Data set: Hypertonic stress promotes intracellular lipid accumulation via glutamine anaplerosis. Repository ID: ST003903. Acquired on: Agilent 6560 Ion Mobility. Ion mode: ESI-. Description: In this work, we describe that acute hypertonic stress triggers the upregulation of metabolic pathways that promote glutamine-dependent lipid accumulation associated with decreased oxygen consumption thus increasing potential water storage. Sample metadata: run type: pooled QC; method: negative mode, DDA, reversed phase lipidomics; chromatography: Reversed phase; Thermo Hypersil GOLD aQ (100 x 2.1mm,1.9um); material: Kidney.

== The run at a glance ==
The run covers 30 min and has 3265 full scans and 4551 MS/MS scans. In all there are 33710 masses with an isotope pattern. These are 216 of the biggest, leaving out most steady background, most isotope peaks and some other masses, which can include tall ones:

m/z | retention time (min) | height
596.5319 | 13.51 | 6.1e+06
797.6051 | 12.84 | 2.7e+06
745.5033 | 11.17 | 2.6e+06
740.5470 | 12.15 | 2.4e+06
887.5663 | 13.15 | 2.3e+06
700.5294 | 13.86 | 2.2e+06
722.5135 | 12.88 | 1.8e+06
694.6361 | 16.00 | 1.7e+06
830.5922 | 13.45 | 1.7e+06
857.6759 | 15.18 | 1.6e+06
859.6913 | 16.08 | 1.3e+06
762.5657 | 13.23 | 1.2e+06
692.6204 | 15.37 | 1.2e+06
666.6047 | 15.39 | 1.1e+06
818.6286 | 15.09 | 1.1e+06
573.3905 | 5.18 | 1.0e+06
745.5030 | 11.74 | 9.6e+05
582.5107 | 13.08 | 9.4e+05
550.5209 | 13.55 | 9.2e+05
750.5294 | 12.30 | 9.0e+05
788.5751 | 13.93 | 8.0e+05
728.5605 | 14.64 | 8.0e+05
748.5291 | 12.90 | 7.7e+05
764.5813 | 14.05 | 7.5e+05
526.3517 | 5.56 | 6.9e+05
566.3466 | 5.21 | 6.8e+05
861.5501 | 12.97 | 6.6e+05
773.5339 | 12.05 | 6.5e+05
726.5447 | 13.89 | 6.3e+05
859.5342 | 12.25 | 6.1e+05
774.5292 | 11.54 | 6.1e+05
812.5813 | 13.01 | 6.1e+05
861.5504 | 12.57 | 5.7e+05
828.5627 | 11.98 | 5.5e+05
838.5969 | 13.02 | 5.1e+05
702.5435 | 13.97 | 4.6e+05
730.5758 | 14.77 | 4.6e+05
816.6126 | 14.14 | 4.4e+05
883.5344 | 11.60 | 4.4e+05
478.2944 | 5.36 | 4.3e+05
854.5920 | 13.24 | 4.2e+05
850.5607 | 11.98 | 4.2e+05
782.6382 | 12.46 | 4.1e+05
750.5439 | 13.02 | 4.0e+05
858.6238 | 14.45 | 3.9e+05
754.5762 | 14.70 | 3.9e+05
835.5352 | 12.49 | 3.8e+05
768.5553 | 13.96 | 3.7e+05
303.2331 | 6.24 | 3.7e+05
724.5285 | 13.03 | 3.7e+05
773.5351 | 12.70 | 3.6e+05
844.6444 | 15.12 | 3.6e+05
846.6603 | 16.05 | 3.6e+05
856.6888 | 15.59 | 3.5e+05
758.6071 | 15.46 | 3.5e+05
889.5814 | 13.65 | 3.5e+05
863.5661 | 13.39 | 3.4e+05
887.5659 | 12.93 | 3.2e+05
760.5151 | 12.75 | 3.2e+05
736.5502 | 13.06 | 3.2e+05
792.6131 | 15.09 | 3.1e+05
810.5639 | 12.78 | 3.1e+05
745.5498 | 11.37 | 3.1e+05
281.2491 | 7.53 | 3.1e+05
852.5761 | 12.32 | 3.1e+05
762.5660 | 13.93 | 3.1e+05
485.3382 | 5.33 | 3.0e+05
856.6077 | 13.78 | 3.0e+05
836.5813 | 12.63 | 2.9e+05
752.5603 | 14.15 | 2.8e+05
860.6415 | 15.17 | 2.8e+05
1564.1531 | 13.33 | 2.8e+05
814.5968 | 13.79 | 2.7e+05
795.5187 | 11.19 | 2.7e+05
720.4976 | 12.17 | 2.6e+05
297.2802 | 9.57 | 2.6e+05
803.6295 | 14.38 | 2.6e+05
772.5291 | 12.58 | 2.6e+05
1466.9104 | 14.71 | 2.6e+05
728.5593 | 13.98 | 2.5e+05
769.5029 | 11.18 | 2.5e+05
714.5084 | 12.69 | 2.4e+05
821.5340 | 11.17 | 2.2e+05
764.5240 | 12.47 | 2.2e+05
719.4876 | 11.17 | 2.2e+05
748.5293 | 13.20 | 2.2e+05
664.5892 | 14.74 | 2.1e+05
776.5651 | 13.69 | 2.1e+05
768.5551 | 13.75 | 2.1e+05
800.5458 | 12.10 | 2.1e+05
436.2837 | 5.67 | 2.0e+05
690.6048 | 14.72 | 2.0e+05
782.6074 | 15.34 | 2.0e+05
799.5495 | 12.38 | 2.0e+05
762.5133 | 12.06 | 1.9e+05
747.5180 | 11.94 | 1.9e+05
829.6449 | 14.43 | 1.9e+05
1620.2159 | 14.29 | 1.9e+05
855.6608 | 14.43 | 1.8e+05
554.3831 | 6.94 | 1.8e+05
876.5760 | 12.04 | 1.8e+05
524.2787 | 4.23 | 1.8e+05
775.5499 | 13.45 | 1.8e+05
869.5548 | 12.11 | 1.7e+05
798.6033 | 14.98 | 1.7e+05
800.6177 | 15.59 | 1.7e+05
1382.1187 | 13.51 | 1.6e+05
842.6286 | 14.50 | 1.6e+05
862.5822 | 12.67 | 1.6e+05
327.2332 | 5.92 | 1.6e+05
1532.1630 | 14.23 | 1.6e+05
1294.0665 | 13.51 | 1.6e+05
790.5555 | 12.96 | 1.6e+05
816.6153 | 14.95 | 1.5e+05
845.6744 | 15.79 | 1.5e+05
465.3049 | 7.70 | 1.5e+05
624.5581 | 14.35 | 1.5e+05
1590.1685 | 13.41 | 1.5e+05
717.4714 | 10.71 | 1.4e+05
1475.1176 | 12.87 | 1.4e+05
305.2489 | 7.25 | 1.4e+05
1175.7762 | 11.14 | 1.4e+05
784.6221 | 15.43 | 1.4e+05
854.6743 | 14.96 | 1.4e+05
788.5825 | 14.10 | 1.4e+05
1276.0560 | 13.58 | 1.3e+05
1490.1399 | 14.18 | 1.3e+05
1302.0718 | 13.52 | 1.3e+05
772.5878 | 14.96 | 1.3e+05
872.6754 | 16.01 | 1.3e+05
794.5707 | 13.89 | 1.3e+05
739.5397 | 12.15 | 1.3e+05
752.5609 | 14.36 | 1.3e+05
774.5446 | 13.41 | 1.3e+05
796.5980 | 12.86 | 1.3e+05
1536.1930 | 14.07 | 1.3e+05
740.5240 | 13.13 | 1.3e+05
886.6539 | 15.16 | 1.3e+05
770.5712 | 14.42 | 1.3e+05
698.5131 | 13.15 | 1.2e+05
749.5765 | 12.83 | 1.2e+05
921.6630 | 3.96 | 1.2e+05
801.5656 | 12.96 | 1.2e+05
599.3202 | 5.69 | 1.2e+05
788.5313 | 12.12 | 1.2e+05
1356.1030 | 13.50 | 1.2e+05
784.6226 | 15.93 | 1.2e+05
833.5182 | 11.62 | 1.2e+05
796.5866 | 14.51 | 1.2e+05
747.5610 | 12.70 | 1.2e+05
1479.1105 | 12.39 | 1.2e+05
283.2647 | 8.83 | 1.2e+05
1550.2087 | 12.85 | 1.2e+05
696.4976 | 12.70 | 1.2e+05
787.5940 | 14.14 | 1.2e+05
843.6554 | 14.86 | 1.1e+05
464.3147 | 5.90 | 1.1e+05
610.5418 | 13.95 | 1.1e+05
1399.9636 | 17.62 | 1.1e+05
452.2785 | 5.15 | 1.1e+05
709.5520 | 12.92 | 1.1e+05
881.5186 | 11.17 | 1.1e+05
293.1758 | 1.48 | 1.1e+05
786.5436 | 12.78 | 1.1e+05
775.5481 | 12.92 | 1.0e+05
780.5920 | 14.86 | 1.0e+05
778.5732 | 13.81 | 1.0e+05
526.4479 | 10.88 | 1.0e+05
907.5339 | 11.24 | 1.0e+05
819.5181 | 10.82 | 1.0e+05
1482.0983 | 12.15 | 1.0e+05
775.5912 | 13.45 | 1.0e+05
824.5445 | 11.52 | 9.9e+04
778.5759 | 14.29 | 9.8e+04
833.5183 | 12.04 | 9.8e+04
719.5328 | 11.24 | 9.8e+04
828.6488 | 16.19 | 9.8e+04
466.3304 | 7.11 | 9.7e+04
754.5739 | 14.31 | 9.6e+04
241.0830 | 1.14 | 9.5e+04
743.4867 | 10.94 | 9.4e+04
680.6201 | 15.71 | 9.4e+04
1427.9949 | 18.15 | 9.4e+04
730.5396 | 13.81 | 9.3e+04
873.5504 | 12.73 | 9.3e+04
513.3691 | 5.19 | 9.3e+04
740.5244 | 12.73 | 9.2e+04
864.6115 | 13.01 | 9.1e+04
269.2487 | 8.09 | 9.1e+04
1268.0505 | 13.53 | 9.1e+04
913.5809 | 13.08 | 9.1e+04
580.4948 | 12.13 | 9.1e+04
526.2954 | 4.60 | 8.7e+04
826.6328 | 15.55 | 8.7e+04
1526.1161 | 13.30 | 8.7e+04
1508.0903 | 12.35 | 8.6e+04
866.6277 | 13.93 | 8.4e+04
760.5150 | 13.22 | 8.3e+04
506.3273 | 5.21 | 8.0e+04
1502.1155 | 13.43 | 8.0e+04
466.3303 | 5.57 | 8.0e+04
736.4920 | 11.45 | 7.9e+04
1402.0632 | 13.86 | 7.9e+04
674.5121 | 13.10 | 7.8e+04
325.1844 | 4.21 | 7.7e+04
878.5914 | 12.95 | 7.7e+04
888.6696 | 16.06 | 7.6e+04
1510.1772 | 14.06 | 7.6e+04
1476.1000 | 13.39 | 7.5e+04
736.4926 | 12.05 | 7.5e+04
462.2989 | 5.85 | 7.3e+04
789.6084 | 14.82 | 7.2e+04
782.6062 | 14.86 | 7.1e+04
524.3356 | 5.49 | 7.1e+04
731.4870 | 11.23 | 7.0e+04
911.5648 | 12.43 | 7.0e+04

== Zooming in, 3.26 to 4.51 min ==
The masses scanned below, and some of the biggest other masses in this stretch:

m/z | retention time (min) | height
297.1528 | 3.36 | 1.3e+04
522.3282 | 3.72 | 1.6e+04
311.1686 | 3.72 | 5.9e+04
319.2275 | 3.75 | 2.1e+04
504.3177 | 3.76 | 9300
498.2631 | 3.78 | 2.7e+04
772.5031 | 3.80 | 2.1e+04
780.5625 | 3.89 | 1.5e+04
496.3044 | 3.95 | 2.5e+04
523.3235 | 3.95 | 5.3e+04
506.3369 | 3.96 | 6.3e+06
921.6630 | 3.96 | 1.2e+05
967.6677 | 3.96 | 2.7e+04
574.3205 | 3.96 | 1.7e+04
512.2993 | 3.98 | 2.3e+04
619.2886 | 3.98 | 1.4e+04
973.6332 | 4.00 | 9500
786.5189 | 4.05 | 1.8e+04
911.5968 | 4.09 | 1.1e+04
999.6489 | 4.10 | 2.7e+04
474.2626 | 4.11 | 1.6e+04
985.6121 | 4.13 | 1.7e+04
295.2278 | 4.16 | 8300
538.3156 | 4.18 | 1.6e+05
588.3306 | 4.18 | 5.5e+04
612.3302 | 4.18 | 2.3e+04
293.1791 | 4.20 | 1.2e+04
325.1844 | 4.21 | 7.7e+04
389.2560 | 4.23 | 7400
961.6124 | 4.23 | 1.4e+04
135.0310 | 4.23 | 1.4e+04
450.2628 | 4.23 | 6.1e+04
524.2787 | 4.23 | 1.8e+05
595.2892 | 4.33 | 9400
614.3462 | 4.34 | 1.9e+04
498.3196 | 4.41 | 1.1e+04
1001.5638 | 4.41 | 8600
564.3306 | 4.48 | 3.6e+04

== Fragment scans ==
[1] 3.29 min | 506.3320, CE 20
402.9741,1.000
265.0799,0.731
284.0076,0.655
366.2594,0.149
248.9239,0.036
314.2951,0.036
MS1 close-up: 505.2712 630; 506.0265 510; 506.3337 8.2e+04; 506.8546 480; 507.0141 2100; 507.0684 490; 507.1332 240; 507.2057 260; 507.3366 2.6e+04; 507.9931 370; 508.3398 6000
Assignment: Ion formula probably C25H48NO9-. Another ion of the same compound would help confirm this. Some main peaks are unassigned, so the spectrum may be mixed.

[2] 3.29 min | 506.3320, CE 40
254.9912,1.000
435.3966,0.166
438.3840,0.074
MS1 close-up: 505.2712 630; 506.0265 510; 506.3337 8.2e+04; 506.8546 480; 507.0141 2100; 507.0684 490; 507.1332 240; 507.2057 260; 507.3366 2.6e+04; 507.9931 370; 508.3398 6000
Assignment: Ion formula probably C25H48NO9-. Another ion of the same compound would help confirm this.

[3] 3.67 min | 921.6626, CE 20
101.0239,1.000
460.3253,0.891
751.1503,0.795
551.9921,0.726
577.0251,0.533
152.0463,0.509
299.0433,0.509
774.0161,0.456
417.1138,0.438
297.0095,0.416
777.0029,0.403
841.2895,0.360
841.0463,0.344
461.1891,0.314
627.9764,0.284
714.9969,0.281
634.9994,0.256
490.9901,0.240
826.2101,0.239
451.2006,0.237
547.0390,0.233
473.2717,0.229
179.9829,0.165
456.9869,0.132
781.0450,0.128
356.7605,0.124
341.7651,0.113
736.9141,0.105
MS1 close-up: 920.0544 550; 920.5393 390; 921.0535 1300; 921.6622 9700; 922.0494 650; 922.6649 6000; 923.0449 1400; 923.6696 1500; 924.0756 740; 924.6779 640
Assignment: The ion at 460.3253 would be the monomer if this is a proton-bound dimer. Formula: undetermined. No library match.

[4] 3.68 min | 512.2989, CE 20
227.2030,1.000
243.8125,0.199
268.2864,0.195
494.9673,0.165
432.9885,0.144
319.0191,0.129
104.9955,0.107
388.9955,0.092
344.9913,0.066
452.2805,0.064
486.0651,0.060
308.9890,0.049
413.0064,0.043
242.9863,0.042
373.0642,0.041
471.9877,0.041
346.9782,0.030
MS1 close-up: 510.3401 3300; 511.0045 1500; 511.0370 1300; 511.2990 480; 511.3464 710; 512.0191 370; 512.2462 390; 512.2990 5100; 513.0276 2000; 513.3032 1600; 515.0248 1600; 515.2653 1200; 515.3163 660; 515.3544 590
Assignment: Ion formula probably C23H47NO9P-.

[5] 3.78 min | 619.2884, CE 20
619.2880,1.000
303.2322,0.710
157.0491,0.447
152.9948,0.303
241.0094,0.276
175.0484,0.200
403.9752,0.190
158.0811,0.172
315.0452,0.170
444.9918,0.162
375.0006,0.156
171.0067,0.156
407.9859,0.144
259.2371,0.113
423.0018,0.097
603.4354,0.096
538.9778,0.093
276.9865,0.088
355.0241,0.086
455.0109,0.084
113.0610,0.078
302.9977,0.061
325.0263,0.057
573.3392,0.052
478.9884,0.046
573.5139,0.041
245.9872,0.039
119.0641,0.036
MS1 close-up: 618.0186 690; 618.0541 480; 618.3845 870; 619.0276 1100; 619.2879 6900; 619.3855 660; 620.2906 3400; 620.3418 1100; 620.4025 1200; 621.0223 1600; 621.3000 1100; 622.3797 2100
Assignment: C29H48O12P-; most likely C29H49O12P as [M-H]-. No structure assigned.

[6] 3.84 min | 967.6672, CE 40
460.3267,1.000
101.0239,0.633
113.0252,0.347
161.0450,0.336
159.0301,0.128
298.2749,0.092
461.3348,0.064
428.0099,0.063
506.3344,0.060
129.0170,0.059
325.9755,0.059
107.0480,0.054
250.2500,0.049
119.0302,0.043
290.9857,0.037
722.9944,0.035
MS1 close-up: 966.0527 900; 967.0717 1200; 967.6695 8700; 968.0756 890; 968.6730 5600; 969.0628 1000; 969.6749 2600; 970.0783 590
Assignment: Formula: undetermined. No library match.

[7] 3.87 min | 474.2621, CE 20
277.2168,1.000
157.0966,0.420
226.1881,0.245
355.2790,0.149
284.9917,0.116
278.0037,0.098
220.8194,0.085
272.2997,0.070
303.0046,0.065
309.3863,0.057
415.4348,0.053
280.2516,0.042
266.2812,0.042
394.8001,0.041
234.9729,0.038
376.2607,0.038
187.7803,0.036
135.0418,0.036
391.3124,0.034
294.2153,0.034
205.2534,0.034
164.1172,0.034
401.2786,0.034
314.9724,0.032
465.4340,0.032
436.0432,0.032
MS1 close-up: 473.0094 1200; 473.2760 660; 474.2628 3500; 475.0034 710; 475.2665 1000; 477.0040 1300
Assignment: A weak lead: LPE 18:3, C23H42NO7P, [M-H]-.
Assigned peaks: 277.2168 C18H29O2-

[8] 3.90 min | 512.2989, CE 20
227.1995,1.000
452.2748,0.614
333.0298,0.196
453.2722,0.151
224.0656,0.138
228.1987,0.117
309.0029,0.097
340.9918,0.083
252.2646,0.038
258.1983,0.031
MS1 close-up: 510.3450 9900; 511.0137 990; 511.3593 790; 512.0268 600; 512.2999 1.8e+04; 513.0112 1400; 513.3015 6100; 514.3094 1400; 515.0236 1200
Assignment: Level 3: LPC 14:0 | C22H46NO7P | [M+HCOO]-.

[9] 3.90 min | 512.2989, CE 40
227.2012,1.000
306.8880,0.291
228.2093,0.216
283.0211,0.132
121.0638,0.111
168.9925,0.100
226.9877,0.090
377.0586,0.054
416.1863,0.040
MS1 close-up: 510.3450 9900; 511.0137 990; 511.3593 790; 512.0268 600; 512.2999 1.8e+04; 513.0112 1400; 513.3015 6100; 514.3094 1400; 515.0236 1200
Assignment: A weak lead: LPC 14:0, C22H46NO7P, [M+HCOO]-.
Assigned peaks: 168.9925 C6H4NO3P-• | 227.2012 C14H27O2-

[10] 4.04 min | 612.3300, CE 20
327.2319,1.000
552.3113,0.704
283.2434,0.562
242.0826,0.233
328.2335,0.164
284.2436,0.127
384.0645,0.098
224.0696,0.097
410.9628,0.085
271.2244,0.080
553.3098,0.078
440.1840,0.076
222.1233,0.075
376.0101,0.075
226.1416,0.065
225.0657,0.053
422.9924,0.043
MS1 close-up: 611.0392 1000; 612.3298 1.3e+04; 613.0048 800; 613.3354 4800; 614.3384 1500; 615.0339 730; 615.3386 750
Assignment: [M+HCOO]- of LPC 22:6, C30H50NO7P (rule-based lipid annotation).
Assigned peaks: 224.0696 C7H15NO5P- | 327.2319 C22H31O2- | 440.1840 C21H31NO7P-

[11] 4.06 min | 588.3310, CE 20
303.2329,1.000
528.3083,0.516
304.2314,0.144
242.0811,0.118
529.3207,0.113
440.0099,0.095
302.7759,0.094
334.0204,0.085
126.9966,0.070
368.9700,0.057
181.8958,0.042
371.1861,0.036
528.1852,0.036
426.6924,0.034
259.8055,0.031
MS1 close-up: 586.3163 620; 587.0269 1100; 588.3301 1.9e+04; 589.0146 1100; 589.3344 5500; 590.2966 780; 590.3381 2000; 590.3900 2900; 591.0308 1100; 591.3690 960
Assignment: LPC 20:4, C28H50NO7P, [M+HCOO]-; lysophosphatidylcholine by its class-specific fragments.
Assigned peaks: 242.0811 C14H12NO3- | 303.2329 C20H31O2- | 528.3083 C27H47NO7P- (C2H4O2 lost)

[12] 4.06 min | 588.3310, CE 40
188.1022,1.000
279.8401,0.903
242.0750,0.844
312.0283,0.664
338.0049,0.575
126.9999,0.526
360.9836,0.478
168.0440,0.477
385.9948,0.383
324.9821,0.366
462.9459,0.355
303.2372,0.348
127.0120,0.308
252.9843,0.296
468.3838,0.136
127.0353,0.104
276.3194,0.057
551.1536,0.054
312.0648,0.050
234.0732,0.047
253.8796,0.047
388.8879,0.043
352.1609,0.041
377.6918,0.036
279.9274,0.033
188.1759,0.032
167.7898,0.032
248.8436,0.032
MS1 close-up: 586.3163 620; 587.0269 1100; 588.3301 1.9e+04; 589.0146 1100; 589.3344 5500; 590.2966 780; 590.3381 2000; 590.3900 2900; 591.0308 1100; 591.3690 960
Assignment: Ion formula probably C29H51NO9P-. Some main peaks are unassigned, so the spectrum may be mixed.

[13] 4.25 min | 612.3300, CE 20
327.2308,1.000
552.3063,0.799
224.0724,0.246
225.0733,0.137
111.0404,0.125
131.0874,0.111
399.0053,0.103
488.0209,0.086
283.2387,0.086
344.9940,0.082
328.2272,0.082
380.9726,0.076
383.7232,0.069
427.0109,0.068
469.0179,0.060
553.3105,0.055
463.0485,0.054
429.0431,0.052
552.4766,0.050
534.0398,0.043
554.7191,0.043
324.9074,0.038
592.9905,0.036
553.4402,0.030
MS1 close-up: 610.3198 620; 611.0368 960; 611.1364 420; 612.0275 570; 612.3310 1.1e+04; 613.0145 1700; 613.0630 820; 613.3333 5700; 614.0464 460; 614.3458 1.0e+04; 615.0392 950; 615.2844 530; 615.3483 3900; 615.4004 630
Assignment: Level 3: LPC 22:6 | C30H50NO7P | [M+HCOO]-.
Assigned peaks: 327.2308 C22H31O2- | 328.2272 C21H30NO2- | 552.3063 C29H47NO7P- (C2H4O2 lost)

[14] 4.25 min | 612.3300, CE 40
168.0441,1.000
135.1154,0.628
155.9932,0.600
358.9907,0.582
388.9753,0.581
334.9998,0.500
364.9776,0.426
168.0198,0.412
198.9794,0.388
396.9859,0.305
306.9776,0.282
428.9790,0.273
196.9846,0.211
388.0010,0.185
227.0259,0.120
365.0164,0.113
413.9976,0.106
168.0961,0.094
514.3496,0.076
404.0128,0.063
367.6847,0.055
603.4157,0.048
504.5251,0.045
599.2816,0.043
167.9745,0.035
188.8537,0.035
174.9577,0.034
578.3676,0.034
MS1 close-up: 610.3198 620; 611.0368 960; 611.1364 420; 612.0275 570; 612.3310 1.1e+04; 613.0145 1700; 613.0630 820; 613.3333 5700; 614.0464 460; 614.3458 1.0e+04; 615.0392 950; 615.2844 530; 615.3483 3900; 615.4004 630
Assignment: Ion formula probably C31H51NO9P-. This scan alone may not settle the call.

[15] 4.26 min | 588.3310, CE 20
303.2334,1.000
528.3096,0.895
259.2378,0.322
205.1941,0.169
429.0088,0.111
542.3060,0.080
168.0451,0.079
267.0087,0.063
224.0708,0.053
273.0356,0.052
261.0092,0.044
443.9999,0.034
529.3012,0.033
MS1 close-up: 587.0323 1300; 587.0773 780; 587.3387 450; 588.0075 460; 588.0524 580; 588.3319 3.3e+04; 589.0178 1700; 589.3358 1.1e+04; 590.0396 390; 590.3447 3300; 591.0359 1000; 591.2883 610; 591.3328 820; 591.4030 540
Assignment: Fragments are those of a lysophosphatidylcholine. Mass fits LPC 20:4, C28H50NO7P, as [M+HCOO]-.
Assigned peaks: 168.0451 C11H6NO- | 224.0708 C14H10NO2- | 528.3096 C27H47NO7P- (C2H4O2 lost)

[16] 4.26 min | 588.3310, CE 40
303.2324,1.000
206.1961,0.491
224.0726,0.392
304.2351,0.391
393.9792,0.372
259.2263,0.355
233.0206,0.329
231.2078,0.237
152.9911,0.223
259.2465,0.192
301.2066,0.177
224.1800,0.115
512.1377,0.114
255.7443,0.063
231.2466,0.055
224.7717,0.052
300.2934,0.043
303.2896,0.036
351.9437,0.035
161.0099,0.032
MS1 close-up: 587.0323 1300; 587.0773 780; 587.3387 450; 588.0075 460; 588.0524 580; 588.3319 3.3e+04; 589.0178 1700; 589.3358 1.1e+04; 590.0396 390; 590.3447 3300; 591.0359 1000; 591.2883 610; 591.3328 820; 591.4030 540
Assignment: Likely the lipid LPC 20:4 (C28H50NO7P, [M+HCOO]-).

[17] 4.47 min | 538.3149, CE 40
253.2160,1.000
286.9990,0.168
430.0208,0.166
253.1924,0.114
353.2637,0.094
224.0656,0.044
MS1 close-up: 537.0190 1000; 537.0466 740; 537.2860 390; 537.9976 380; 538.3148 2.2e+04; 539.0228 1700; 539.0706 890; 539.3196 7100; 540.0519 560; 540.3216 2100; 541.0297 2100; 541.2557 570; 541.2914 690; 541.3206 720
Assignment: A weak lead: LPC 16:1, C24H48NO7P, [M+HCOO]-.
Assigned peaks: 253.1924 C12H30O3P- | 253.2160 C16H29O2-

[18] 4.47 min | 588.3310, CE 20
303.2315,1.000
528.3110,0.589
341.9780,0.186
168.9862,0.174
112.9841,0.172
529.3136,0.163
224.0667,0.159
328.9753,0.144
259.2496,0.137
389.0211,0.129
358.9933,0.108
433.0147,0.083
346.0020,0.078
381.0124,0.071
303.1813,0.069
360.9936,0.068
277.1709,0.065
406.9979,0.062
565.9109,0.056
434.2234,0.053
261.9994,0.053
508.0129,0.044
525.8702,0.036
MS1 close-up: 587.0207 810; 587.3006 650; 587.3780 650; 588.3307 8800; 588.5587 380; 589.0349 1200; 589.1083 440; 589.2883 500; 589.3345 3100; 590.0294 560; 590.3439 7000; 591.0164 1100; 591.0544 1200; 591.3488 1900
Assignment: LPC 20:4, C28H50NO7P, [M+HCOO]-; lysophosphatidylcholine by its class-specific fragments.
Assigned peaks: 303.1813 C15H27O6- | 303.2315 C20H31O2-

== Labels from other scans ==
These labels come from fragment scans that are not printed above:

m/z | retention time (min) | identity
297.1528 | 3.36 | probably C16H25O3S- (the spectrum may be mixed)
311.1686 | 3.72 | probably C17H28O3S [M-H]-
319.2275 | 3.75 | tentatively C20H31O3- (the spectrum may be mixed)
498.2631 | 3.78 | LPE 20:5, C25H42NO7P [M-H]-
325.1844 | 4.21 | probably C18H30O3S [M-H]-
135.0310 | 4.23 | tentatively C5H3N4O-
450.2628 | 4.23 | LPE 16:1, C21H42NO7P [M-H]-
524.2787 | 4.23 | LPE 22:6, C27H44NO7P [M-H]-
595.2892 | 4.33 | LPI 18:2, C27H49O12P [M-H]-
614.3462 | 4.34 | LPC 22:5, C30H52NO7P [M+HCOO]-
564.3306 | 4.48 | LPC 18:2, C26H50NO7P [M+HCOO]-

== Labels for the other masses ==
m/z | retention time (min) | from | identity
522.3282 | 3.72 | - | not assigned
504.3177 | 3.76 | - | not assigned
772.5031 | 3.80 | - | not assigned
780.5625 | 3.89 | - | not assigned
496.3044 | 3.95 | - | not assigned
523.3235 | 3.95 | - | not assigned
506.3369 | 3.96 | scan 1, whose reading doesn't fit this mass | not assigned
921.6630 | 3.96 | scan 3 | not assigned
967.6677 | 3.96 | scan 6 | not assigned
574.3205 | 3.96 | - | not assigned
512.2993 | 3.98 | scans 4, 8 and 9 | LPC 14:0, C22H46NO7P [M+HCOO]-
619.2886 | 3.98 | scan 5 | probably C29H49O12P [M-H]-
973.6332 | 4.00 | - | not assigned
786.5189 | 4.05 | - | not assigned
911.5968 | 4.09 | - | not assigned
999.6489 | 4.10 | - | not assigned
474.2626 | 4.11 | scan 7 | tentatively LPE 18:3, C23H42NO7P [M-H]-
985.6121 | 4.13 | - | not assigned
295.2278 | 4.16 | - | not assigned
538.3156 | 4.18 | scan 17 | tentatively LPC 16:1, C24H48NO7P [M+HCOO]-
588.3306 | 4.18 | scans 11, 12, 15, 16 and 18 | LPC 20:4, C28H50NO7P [M+HCOO]-
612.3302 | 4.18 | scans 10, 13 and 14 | LPC 22:6, C30H50NO7P [M+HCOO]-
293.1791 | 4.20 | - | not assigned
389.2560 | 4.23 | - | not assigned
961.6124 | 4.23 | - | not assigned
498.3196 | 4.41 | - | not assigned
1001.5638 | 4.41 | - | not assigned